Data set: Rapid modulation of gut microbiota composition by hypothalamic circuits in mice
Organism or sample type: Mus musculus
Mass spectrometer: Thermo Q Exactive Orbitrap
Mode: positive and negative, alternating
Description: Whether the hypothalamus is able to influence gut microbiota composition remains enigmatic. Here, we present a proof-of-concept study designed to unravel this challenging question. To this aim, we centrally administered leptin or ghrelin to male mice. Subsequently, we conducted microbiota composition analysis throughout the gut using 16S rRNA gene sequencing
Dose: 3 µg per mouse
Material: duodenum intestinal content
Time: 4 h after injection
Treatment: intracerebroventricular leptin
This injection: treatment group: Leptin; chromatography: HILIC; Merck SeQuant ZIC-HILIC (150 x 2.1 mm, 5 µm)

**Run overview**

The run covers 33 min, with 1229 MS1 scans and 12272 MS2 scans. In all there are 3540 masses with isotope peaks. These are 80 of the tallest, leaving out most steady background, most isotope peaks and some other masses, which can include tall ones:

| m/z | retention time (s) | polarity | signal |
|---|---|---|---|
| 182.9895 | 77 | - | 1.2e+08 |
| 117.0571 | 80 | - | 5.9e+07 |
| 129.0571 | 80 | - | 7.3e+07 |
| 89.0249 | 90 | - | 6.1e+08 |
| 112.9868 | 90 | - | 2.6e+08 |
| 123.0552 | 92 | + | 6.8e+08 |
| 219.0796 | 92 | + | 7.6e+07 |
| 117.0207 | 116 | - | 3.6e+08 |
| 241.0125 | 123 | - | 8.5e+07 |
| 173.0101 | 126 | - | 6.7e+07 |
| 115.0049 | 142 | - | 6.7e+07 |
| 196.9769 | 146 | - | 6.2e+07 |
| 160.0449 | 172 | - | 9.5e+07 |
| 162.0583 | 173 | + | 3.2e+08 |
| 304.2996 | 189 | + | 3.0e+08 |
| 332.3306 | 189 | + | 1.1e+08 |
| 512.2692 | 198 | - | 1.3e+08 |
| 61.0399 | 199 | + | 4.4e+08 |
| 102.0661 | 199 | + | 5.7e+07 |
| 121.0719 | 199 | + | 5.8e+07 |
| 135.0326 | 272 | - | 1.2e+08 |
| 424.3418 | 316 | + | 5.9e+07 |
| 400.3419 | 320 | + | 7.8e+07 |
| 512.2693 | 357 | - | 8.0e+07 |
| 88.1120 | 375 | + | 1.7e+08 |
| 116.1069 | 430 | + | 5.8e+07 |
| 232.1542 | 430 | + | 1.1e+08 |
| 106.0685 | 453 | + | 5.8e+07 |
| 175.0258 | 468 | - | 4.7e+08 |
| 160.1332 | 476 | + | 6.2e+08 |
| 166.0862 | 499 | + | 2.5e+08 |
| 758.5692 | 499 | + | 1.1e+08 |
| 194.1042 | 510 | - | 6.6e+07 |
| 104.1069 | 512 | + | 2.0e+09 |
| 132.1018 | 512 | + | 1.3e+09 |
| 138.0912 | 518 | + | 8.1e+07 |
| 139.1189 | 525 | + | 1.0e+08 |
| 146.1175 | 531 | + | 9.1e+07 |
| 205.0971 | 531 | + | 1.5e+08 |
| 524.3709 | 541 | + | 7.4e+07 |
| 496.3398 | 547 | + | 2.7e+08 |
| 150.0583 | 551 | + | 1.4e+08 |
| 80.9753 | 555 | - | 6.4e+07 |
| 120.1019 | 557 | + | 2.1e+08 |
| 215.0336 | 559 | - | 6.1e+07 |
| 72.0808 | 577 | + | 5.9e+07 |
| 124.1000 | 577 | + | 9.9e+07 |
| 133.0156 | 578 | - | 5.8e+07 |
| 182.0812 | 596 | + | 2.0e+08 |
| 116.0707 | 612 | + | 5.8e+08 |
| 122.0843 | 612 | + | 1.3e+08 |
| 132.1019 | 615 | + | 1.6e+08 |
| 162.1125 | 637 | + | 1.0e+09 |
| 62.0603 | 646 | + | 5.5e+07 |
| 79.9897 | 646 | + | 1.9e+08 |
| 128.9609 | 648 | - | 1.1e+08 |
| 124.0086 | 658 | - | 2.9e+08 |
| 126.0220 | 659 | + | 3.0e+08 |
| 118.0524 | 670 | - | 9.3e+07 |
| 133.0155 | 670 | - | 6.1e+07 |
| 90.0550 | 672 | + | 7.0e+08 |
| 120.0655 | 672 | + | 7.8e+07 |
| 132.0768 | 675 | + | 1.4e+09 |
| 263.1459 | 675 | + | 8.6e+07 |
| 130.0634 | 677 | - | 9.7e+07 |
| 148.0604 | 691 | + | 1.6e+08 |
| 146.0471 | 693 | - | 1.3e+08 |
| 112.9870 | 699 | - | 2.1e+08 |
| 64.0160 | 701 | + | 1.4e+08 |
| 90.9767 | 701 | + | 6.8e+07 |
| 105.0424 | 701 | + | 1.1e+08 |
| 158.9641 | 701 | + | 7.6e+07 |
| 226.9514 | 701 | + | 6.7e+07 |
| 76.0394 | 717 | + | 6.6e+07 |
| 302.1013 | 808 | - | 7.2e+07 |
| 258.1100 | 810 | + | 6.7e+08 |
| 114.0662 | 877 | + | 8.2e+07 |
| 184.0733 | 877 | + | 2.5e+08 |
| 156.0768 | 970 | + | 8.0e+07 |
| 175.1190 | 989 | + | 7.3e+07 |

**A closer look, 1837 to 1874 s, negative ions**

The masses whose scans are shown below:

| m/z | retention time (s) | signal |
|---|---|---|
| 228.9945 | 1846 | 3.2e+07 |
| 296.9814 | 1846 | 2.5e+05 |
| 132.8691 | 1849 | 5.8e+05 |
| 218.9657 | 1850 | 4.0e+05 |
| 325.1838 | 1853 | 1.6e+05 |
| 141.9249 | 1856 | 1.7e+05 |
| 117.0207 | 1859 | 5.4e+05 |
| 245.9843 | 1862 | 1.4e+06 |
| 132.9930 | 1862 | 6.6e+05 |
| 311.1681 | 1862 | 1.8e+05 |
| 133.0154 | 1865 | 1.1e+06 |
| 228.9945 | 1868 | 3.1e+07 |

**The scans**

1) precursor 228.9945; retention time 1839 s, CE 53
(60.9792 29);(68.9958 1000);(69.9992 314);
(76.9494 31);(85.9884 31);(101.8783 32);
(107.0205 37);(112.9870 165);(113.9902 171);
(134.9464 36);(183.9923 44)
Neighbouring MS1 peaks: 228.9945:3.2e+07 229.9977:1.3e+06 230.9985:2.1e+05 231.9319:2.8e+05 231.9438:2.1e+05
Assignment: Ion formula probably C4H3F6O4-. This scan alone may not settle the call. (p = 0.81).
Peak assignments:
  68.9958 = CF3-

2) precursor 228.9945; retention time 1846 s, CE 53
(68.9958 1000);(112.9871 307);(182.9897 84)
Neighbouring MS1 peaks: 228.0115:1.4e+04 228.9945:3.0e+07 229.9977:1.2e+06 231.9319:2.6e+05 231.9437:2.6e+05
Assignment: Ion formula probably C4H3F6O4-. (p = 0.84).
Peak assignments:
  68.9958 = CF3-
  182.9897 = C3HF6O2- (CH2O2 lost)

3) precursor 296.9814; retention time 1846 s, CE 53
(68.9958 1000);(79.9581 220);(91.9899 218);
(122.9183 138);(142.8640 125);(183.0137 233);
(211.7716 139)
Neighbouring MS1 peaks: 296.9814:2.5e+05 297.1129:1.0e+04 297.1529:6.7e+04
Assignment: Ion formula probably C5H4F6NaO6-. Another ion of the same compound would help confirm this.

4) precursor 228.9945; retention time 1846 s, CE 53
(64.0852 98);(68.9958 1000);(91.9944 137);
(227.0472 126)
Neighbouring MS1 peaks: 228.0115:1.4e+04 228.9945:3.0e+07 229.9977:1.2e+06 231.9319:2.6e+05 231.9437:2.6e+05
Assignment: Ion formula probably C4H3F6O4-. This scan alone may not settle the call. (p = 0.81).
Peak assignments:
  68.9958 = CF3-

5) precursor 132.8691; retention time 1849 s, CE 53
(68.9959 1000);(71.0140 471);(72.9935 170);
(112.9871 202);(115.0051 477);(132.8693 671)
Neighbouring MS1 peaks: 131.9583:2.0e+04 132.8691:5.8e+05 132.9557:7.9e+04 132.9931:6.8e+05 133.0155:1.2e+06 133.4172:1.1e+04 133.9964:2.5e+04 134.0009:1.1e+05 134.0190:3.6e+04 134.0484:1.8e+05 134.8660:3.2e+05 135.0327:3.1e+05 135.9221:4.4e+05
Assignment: No confident match or formula. The spectrum may be mixed.

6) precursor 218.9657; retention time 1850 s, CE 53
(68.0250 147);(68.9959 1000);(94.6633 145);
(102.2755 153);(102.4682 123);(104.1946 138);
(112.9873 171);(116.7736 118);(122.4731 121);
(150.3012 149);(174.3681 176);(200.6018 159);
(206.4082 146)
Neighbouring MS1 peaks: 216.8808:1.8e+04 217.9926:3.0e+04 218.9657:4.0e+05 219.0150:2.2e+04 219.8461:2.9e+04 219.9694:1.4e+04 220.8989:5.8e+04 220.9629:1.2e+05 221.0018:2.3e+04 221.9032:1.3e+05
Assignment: Ion formula probably C3H2ClF6O2-. This scan alone may not settle the call. Some main peaks are unassigned, so the spectrum may be mixed.

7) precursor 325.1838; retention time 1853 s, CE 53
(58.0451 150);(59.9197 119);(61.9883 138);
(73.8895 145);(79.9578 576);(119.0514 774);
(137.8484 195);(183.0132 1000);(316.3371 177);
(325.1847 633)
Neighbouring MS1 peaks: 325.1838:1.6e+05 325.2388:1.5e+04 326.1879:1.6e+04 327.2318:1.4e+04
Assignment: The ion is C18H29O3S-. This scan alone may not settle the call.

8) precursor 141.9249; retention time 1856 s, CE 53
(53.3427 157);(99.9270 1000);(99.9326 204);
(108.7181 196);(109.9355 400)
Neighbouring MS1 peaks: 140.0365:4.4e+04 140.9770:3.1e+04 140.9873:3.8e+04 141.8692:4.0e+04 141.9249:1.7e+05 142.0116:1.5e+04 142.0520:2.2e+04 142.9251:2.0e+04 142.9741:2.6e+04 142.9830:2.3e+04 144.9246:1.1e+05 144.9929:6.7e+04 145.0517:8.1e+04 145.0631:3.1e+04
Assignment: Likely inorganic or metal-containing ion. (p = 0.80)

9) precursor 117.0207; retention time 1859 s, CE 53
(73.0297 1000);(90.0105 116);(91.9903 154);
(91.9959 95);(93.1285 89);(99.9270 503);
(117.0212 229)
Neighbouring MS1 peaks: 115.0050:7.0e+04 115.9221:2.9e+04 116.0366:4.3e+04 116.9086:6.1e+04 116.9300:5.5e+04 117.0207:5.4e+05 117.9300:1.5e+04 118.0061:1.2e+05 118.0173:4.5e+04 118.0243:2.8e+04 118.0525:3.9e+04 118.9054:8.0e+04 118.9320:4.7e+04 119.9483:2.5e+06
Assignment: Losses from the precursor: HCN to 90.0105. Small ions: 73.0297 C3H5O2-.

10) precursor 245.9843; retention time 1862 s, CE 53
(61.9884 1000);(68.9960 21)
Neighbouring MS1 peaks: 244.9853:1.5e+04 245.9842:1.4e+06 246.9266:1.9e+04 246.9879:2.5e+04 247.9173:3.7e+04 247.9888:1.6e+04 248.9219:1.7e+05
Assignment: Candidate ion formulas, none certain: C4H9NO7PS- 0.22.

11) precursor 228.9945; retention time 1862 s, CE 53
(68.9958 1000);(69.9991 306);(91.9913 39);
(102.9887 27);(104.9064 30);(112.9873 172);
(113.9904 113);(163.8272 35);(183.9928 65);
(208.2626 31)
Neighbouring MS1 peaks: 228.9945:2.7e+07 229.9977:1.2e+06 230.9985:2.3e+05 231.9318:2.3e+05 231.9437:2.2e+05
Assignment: The ion is C4H3F6O4-. (p = 0.96). Class: Organooxygen compounds. This scan alone may not settle the call.
Peak assignments:
  68.9958 = CF3-

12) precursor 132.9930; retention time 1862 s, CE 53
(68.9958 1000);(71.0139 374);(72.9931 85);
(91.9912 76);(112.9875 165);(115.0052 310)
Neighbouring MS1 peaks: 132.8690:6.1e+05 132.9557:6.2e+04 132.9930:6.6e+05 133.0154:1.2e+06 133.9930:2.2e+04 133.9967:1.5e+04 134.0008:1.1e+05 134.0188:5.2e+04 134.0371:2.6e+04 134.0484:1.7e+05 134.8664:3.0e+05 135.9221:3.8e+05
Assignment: Small ions: 71.0139 C3H3O2-. The spectrum may be mixed.

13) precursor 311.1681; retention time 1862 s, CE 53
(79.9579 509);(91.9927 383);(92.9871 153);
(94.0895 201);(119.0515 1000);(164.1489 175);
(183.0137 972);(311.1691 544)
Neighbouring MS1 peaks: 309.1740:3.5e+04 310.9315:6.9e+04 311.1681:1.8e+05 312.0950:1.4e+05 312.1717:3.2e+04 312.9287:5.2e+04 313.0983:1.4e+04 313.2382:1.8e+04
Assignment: The ion is C17H27O3S-. This scan alone may not settle the call.

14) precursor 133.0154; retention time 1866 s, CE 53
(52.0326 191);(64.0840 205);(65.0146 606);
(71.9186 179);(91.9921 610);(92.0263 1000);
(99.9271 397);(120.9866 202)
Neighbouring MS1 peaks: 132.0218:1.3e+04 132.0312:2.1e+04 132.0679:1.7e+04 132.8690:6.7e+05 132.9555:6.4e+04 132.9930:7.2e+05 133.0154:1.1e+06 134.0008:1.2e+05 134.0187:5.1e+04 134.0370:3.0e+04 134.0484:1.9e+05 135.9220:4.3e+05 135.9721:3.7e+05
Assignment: Ion formula probably C5HN4O-. This scan alone may not settle the call. Some main peaks are unassigned, so the spectrum may be mixed. The spectrum may be mixed.

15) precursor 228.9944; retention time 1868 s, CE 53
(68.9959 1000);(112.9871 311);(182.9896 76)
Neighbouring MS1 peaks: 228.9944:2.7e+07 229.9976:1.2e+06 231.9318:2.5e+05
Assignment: Ion formula probably C4H3F6O4-. (p = 0.84).
Peak assignments:
  68.9959 = CF3-
  182.9896 = C3HF6O2- (CH2O2 lost)

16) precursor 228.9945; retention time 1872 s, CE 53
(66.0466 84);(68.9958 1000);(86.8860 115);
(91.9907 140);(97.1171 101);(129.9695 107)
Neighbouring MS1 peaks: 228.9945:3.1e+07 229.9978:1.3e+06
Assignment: The ion is C4H3F6O4-. (p = 0.97). Class: Organooxygen compounds. This scan alone may not settle the call.
Peak assignments:
  68.9958 = CF3-

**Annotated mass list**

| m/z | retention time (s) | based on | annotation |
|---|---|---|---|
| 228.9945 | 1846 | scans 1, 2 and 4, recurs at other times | tentatively C4H3F6O4- (perhaps background, or a peak's tail) |
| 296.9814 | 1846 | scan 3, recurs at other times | tentatively C5H4F6NaO6- (perhaps background, or a peak's tail) |
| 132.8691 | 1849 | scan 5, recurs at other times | unassigned (perhaps background, or a peak's tail) |
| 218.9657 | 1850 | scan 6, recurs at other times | tentatively C3H2ClF6O2- (the spectrum may be mixed) (perhaps background, or a peak's tail) |
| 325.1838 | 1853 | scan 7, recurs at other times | probably C18H29O3S- (perhaps background, or a peak's tail) |
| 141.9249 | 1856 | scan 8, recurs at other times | probably an inorganic or metal-containing ion (perhaps background, or a peak's tail) |
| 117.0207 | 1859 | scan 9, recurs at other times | unassigned (perhaps background, or a peak's tail) |
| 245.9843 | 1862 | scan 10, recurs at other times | unassigned (perhaps background, or a peak's tail) |
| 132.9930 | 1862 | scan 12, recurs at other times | unassigned (perhaps background, or a peak's tail) |
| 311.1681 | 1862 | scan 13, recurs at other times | probably C17H27O3S- (perhaps background, or a peak's tail) |
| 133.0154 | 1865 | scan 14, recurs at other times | tentatively C5HN4O- (the spectrum may be mixed) (perhaps background, or a peak's tail) |
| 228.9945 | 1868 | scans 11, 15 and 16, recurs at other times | probably C4H3F6O4- (perhaps background, or a peak's tail) |